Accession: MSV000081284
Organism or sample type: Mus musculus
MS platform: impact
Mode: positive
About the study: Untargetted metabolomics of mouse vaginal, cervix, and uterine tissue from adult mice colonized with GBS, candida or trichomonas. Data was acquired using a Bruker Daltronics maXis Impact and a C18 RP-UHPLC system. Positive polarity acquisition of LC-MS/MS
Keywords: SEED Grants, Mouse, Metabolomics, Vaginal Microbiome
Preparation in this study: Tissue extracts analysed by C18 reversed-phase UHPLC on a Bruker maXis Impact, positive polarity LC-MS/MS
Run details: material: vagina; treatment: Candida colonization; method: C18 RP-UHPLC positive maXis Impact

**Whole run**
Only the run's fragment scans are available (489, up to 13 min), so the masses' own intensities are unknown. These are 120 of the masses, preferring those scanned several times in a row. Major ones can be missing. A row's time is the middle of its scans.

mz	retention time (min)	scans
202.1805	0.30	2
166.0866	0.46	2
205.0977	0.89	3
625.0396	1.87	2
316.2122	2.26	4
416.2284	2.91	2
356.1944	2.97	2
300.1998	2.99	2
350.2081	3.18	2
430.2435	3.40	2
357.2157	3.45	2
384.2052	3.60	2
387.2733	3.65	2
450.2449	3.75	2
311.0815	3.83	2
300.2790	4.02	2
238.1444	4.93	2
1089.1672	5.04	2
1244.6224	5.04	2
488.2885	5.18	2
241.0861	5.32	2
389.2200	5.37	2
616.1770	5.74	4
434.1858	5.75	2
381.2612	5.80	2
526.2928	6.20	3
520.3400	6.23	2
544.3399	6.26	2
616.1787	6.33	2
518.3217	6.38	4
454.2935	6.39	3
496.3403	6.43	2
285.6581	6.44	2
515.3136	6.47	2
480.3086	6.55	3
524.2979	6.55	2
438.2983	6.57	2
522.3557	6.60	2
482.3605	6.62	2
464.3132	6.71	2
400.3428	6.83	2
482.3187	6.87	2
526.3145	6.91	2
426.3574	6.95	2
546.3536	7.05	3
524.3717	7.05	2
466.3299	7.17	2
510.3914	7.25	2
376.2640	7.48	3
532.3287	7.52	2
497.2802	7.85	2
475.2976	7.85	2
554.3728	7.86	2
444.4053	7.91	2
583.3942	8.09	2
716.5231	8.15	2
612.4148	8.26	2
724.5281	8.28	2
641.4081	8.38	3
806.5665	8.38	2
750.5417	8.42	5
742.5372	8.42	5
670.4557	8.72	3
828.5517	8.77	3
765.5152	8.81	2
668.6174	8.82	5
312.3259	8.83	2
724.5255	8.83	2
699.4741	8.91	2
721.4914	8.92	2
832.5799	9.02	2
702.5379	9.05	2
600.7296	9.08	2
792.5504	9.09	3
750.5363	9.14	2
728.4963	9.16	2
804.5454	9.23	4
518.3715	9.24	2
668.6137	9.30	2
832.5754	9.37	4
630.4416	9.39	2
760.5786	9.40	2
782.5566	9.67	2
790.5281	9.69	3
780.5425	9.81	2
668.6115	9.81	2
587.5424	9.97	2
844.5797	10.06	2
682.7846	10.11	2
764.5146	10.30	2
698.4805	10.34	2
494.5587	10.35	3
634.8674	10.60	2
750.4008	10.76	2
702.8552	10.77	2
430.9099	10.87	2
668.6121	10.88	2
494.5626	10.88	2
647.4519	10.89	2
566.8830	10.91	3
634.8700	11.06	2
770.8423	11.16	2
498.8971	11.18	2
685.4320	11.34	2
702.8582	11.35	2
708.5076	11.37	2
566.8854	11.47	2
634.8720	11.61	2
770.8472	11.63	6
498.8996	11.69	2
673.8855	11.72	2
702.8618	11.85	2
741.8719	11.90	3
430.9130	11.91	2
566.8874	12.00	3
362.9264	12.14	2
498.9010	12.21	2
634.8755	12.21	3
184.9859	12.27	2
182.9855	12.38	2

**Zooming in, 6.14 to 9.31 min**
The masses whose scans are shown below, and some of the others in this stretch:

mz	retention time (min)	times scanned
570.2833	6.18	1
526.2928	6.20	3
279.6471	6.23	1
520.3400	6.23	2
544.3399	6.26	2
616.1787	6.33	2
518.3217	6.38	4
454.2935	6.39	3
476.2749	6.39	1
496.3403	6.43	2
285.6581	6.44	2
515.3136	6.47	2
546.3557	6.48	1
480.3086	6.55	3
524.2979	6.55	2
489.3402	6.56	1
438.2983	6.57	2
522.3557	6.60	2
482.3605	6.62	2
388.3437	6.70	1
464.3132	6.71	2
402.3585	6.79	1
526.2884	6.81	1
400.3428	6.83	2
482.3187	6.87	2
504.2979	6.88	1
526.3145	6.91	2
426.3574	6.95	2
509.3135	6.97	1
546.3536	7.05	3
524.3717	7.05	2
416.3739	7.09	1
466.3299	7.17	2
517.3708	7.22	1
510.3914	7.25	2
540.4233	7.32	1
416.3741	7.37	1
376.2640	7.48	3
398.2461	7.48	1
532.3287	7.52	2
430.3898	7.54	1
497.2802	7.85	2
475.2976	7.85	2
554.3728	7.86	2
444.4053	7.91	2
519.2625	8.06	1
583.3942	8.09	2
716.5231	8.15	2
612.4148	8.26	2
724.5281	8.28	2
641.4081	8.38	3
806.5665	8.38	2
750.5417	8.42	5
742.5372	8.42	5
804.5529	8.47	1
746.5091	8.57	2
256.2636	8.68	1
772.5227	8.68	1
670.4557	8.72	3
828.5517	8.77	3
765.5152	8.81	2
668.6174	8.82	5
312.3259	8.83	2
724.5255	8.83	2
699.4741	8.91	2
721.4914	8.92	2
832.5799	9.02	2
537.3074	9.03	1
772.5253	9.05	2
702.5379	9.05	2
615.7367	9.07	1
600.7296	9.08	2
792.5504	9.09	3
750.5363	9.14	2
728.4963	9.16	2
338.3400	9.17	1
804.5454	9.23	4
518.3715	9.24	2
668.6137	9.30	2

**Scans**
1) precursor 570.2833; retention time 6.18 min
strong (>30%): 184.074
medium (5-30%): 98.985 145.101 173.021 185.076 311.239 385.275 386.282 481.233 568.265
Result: Probably LPS 22:6, C28H44NO9P, as [M+H]+.
Annotated peaks: m/z 386.282 C21H41NO3P+; m/z 385.275 C25H37O3+; m/z 311.239 C22H31O+; m/z 184.074 C5H15NO4P+; m/z 173.021 C3H10O6P+; m/z 145.101 C11H13+; m/z 98.985 H4O4P+

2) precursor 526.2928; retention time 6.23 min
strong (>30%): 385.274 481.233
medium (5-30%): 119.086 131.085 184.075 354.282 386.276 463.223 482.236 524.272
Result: Ion formula C27H45NO7P+; adduct and structure open. This scan alone may not settle the call.

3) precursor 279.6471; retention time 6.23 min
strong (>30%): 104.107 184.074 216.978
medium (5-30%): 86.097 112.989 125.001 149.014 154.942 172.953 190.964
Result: No formula scored well. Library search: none.

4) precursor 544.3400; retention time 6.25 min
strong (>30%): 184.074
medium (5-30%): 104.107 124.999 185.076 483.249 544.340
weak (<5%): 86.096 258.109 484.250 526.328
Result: Probably LPC 20:4, C28H50NO7P, as [M+H]+.
Annotated peaks: m/z 544.340 C28H51NO7P+ (precursor); m/z 184.074 C5H15NO4P+; m/z 124.999 C2H6O4P+; m/z 104.107 C5H14NO+

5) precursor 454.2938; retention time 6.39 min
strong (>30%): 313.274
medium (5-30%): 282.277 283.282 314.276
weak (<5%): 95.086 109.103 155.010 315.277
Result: [M+H]+ of LPE 16:0, C21H44NO7P (rule-based lipid annotation).
Annotated peaks: m/z 313.274 C19H37O3+; m/z 95.086 C7H11+

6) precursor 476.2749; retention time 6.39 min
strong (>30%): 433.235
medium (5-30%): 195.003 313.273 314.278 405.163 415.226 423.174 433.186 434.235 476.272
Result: Appears at about the same time as scan 5, and together they fit one molecule, C21H44NO7P, as [M+H]+ there and [M+Na]+ here. Tentatively the lipid LPE 16:0 (C21H44NO7P, [M+Na]+). This scan alone may not settle the call.
Annotated peaks: m/z 476.272 C21H44NNaO7P+ (precursor); m/z 433.235 C19H39NaO7P+ (loss of C2H5N); m/z 313.273 C19H37O3+; m/z 195.003 C3H9NaO6P+

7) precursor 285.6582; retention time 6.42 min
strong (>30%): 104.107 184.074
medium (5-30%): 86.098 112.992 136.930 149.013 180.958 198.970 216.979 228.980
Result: Reads as inorganic or metal-containing ion. This scan alone may not settle the call.

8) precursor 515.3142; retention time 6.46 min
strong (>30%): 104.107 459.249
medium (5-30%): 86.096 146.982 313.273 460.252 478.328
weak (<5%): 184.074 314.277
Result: Fragments with one fitting formula: 104.107 C5H14NO+, 86.096 C5H12N+. No formula scored well. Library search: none.

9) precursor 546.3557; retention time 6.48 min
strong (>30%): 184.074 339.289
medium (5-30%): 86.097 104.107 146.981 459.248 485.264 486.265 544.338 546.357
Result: C28H53NO7P+; most likely C28H52NO7P as [M+H]+. No structure assigned. Class: Glycerophospholipids.
Annotated peaks: m/z 546.357 C28H53NO7P+ (precursor); m/z 339.289 C21H39O3+; m/z 184.074 C5H15NO4P+; m/z 104.107 C5H14NO+; m/z 86.097 C5H12N+

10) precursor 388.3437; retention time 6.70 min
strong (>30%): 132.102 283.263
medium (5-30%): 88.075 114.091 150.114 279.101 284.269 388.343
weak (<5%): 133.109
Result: Likely 2-[bis(2-hydroxyethyl)amino]ethyl hexadecanoate, CCCCCCCCCCCCCCCC(=O)OCCN(CCO)CCO or a close isomer (C22H45NO4, [M+H]+). Class: Fatty Acyls.
Annotated peaks: m/z 388.343 C22H46NO4+ (precursor); m/z 283.263 C18H35O2+; m/z 132.102 C6H14NO2+; m/z 114.091 C6H12NO+; m/z 88.075 C4H10NO+

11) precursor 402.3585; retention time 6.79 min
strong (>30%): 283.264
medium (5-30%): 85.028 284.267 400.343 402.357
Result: [M]+ of C23H48NO4; a weak lead is 2-hexadecanoyloxyethyl-bis(2-hydroxyethyl)-methylazanium, CCCCCCCCCCCCCCCC(=O)OCC[N+](C)(CCO)CCO or something close to it.
Annotated peaks: m/z 402.357 C23H48NO4+ (precursor); m/z 283.264 C18H35O2+; m/z 85.028 C4H5O2+

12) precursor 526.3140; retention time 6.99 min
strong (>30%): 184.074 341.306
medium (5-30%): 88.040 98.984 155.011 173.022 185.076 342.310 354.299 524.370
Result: Tentatively the lipid LPS 18:0 (C24H48NO9P, [M+H]+).
Annotated peaks: m/z 354.299 C21H40NO3+; m/z 341.306 C21H41O3+; m/z 184.074 C5H15NO4P+; m/z 173.022 C3H10O6P+; m/z 155.011 C3H8O5P+; m/z 98.984 H4O4P+; m/z 88.040 C3H6NO2+

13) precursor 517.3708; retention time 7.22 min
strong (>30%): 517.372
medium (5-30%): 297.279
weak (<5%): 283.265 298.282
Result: Best ion formula, uncertain: C26H54NaO8+. This ion alone may not settle the call.
Annotated peaks: m/z 517.372 C26H54NaO8+ (precursor); m/z 297.279 C19H37O2+; m/z 283.265 C18H35O2+

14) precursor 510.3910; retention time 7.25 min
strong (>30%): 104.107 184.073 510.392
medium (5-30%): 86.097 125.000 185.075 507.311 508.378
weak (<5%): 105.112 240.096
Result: Probably LPC O-18:0, C26H56NO6P, as [M+H]+.
Annotated peaks: m/z 510.392 C26H57NO6P+ (precursor); m/z 184.073 C5H15NO4P+; m/z 125.000 C2H6O4P+; m/z 104.107 C5H14NO+; m/z 86.097 C5H12N+

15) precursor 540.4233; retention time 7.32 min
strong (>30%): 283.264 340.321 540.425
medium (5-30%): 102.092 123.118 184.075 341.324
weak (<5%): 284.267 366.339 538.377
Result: C31H58NO6+; most likely C31H57NO6 as [M+H]+. No structure assigned. Class: Fatty Acyls.
Annotated peaks: m/z 540.425 C31H58NO6+ (precursor); m/z 366.339 C23H44NO2+; m/z 340.321 C21H42NO2+; m/z 283.264 C18H35O2+; m/z 184.075 C12H10NO+; m/z 123.118 C9H15+; m/z 102.092 C5H12NO+
Candidates for C31H57NO6 [M+H]+, with the chance of each: CCCCCCCCCCCCCCCC(=O)OCCN1C(C)(C)CC(OC(=O)CCC(=O)O)CC1(C)C (in silico) 0.23; not listed 0.77

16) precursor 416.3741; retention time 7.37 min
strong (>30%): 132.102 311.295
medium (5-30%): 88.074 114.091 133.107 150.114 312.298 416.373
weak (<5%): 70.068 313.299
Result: [M+H]+ of C24H49NO4; a weak lead is CCCCCCCCCCCCCCCCCC(=O)OCCN(CCO)CCO or something close to it. Class: Fatty Acyls.
Annotated peaks: m/z 416.373 C24H50NO4+ (precursor); m/z 311.295 C20H39O2+; m/z 150.114 C6H16NO3+; m/z 132.102 C6H14NO2+; m/z 114.091 C6H12NO+

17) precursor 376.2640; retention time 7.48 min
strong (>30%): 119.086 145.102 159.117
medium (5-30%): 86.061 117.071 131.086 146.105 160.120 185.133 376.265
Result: C26H34NO+; most likely C26H33NO as [M+H]+. No structure assigned.
Annotated peaks: m/z 376.265 C26H34NO+ (precursor); m/z 185.133 C14H17+; m/z 159.117 C12H15+; m/z 145.102 C11H13+; m/z 131.086 C10H11+; m/z 119.086 C9H11+; m/z 117.071 C9H9+; m/z 86.061 C4H8NO+

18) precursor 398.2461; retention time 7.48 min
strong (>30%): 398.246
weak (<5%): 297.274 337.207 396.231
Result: Elutes with scan 17, and together they fit one molecule, C26H33NO, as [M+H]+ there and [M+Na]+ here. The ion is then C26H33NNaO+.

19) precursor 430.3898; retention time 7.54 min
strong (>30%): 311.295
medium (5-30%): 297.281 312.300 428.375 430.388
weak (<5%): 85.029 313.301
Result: Best ion formula, uncertain: C25H52NO4+.
Annotated peaks: m/z 430.388 C25H52NO4+ (precursor); m/z 311.295 C20H39O2+; m/z 297.281 C19H37O2+; m/z 85.029 C4H5O2+
Candidates for C25H52NO4 [M]+, with the chance of each: bis(2-hydroxyethyl)-methyl-(2-octadecanoyloxyethyl)azanium, CCCCCCCCCCCCCCCCCC(=O)OCC[N+](C)(CCO)CCO 0.21; not listed 0.79

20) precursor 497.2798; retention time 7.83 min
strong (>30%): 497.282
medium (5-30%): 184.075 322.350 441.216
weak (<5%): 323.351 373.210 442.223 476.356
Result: [M+H]+ of C24H40N4O5S; best candidate, uncertain: Cc1c(C)c(S(=O)(=O)NC(N)=NCCCC(N)C(=O)OC(C)(C)C)c(C)c2c1OC(C)(C)CC2. This scan alone may not settle the call.
Annotated peaks: m/z 497.282 C24H41N4O5S+ (precursor); m/z 442.223 C20H34N4O5S+•; m/z 441.216 C20H33N4O5S+ (loss of C4H8)
Candidates for C24H40N4O5S [M+H]+, with the chance of each: Cc1c(C)c(S(=O)(=O)NC(N)=NCCCC(N)C(=O)OC(C)(C)C)c(C)c2c1OC(C)(C)CC2 0.53; not listed 0.47

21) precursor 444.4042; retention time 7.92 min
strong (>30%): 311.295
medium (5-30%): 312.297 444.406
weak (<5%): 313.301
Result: Best ion formula, uncertain: C26H54NO4+.
Annotated peaks: m/z 444.406 C26H54NO4+ (precursor); m/z 311.295 C20H39O2+
Candidates for C26H54NO4 [M]+, with the chance of each: CCCCCCCCCCCCCCCCCC(=O)OCC[N+](C)(C)CCOCCO (in silico) 0.11; not listed 0.89

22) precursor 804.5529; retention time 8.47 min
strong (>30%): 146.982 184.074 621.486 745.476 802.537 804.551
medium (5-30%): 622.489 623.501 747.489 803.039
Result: Tentatively the lipid PC 36:4 (C44H80NO8P, [M+Na]+).
Annotated peaks: m/z 804.551 C44H80NNaO8P+ (precursor); m/z 745.476 C41H71NaO8P+ (loss of C3H9N); m/z 146.982 C2H5NaO4P+

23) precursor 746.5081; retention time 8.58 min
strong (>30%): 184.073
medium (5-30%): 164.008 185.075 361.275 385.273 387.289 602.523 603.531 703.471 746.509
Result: Best ion formula, uncertain: C41H74NNaO7P+.
Annotated peaks: m/z 746.509 C41H74NNaO7P+ (precursor); m/z 703.471 C39H69NaO7P+ (loss of C2H5N); m/z 603.531 C37H72NaO4+; m/z 361.275 C23H37O3+; m/z 164.008 C2H8NNaO4P+

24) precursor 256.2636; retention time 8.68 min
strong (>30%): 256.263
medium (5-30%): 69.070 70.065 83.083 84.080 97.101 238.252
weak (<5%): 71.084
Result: C16H34NO+; most likely C16H33NO as [M+H]+. No structure assigned. This scan alone may not settle the call.
Annotated peaks: m/z 256.263 C16H34NO+ (precursor); m/z 97.101 C7H13+; m/z 84.080 C5H10N+; m/z 70.065 C4H8N+; m/z 69.070 C5H9+

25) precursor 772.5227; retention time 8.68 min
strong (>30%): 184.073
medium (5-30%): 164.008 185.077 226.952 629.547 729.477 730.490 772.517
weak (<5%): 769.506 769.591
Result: Best ion formula, uncertain: C43H76NNaO7P+. This ion alone may not settle the call.
Annotated peaks: m/z 629.547 C39H74NaO4+; m/z 164.008 C2H8NNaO4P+

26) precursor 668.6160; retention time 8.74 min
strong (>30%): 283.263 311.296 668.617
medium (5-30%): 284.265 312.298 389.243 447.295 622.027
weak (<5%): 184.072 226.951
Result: Ranked ion formulas (unconfirmed): C41H82NO5+ 0.31. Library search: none.

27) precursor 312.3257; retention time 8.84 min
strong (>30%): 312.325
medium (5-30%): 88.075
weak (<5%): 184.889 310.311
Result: C20H42NO+; most likely C20H41NO as [M+H]+. No structure assigned. This scan alone may not settle the call.
Annotated peaks: m/z 312.325 C20H42NO+ (precursor); m/z 88.075 C4H10NO+
Candidates for C20H41NO [M+H]+, with the chance of each: N-hexadecylbutanamide, CCCCCCCCCCCCCCCCNC(=O)CCC 0.13; N-hexadecyl-2-methylpropanamide, CCCCCCCCCCCCCCCCNC(=O)C(C)C 0.05; not listed 0.82

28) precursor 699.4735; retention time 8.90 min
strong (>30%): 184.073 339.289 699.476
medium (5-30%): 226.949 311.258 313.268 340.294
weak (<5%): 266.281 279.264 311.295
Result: Best ion formula, uncertain: C37H68N2O8P+.
Annotated peaks: m/z 699.476 C37H68N2O8P+ (precursor); m/z 339.289 C21H39O3+; m/z 311.258 C19H35O3+; m/z 184.073 C5H15NO4P+

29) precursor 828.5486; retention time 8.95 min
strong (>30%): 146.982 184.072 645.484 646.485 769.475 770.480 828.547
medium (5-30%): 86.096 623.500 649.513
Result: Neutral losses: C3H9N to 769.475. Fragments with one fitting formula: 86.096 C5H12N+. No formula scored well. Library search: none.

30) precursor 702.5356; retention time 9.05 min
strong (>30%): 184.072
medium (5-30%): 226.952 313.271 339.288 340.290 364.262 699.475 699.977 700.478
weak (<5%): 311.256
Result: Ion formula C39H75NO7P+; adduct and structure open. The selected precursor is its M+2 isotope peak.

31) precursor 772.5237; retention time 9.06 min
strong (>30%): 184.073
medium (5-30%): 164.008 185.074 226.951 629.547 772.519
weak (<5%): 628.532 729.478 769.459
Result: Best ion formula, uncertain: C43H76NNaO7P+. Class: Glycerophospholipids. This ion alone may not settle the call.
Annotated peaks: m/z 772.519 C43H76NNaO7P+ (precursor); m/z 629.547 C39H74NaO4+; m/z 164.008 C2H8NNaO4P+

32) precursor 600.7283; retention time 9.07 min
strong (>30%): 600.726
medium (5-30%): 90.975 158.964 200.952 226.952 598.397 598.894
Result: Reads as inorganic or metal-containing ion.

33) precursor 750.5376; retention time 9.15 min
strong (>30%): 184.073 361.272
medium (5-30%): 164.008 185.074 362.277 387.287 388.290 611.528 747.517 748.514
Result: No formula scored well. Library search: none.

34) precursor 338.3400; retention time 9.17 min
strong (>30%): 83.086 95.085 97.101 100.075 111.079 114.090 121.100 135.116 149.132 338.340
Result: Fragments with one fitting formula: 97.101 C7H13+, 95.085 C7H11+, 83.086 C6H11+. No formula scored well. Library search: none.

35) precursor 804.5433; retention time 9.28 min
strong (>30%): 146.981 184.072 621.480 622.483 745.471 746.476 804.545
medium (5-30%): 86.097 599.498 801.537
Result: Neutral losses: C3H9N to 745.471. Fragments with one fitting formula: 86.097 C5H12N+. No formula scored well. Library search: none.

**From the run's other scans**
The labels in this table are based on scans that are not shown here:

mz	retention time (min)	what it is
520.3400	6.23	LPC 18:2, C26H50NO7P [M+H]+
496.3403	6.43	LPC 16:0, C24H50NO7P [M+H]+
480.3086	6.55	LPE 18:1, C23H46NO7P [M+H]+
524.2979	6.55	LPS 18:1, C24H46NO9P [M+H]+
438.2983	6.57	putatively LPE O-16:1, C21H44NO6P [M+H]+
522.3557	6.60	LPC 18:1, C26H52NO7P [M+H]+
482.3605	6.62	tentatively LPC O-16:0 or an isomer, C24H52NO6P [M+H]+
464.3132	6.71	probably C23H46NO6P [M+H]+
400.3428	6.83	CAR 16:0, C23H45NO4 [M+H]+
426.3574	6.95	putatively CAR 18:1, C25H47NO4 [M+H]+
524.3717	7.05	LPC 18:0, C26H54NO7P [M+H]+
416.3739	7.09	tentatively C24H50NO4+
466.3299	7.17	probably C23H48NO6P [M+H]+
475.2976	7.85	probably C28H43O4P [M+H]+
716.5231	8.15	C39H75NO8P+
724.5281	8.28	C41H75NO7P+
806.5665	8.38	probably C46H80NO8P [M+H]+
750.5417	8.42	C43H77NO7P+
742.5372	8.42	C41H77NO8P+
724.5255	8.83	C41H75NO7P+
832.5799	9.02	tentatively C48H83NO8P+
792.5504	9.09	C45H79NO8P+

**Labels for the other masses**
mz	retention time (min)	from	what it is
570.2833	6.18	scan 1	likely LPS 22:6, C28H44NO9P [M+H]+
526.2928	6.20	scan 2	probably C27H45NO7P+
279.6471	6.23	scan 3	unlabelled
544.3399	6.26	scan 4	likely LPC 20:4, C28H50NO7P [M+H]+
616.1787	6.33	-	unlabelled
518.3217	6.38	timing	probably [M+Na]+ of the molecule that gives 496.3403 (LPC 16:0)
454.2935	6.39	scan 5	LPE 16:0, C21H44NO7P [M+H]+
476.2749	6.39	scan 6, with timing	probably [M+Na]+ of the molecule that gives 454.2935 (LPE 16:0)
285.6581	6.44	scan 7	probably an inorganic or metal-containing ion
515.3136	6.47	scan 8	unlabelled
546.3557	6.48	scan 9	probably C28H52NO7P [M+H]+
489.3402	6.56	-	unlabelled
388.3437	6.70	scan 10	likely 2-[bis(2-hydroxyethyl)amino]ethyl hexadecanoate or an isomer, C22H45NO4 [M+H]+, usually a lab contaminant
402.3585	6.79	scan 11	tentatively 2-hexadecanoyloxyethyl-bis(2-hydroxyethyl)-methylazanium or an isomer, C23H48NO4 [M]+, usually a lab contaminant
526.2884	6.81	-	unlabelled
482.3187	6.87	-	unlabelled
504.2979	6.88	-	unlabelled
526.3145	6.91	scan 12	tentatively LPS 18:0, C24H48NO9P [M+H]+
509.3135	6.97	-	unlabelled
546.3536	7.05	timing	probably [M+Na]+ of the molecule that gives 524.3717 (LPC 18:0)
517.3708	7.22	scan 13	tentatively C26H54NaO8+
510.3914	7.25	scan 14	likely LPC O-18:0, C26H56NO6P [M+H]+
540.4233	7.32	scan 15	probably C31H57NO6 [M+H]+
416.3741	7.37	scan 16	tentatively CCCCCCCCCCCCCCCCCC(=O)OCCN(CCO)CCO or an isomer, C24H49NO4 [M+H]+, usually a lab contaminant
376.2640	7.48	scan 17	probably C26H33NO [M+H]+
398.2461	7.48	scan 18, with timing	probably [M+Na]+ of the molecule that gives 376.2640 (C26H33NO)
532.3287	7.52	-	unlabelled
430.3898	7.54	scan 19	tentatively C25H52NO4+
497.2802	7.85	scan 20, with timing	tentatively Cc1c(C)c(S(=O)(=O)NC(N)=NCCCC(N)C(=O)OC(C)(C)C)c(C)c2c1OC(C)(C)CC2, C24H40N4O5S [M+H]+, though it may just be [M+Na]+ of the molecule that gives 475.2976 (C28H43O4P)
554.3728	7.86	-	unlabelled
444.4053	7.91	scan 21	tentatively C26H54NO4+
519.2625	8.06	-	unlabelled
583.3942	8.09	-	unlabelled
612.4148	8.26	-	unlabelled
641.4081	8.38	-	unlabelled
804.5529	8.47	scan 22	tentatively PC 36:4, C44H80NO8P [M+Na]+
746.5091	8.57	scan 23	tentatively C41H74NNaO7P+
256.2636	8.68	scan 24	probably C16H33NO [M+H]+
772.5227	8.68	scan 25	tentatively C43H76NNaO7P+
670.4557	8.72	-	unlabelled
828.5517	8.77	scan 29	unlabelled
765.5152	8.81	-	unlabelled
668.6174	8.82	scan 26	unlabelled
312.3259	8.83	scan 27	probably C20H41NO [M+H]+
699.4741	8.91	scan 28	tentatively C37H68N2O8P+
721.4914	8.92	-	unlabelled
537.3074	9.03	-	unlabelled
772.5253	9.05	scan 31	tentatively C43H76NNaO7P+
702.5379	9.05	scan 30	perhaps an isotope peak of C39H75NO7P+
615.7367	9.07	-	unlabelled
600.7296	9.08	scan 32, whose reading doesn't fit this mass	unlabelled
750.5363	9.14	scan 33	unlabelled
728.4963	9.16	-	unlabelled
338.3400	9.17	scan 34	unlabelled
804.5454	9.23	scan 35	unlabelled
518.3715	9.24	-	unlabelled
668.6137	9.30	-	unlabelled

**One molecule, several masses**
- At 6.39 min, 2 masses probably come from one molecule, LPE 16:0 (C21H44NO7P): 454.2935 [M+H]+ and 476.2749 [M+Na]+.
- At 6.43 min, 2 masses probably come from one molecule, LPC 16:0 (C24H50NO7P): 496.3403 [M+H]+ and 518.3217 [M+Na]+.
- At 7.05 min, 2 masses probably come from one molecule, LPC 18:0 (C26H54NO7P): 524.3717 [M+H]+ and 546.3536 [M+Na]+.
- At 7.48 min, 2 masses probably come from one molecule, C26H33NO: 376.2640 [M+H]+ and 398.2461 [M+Na]+.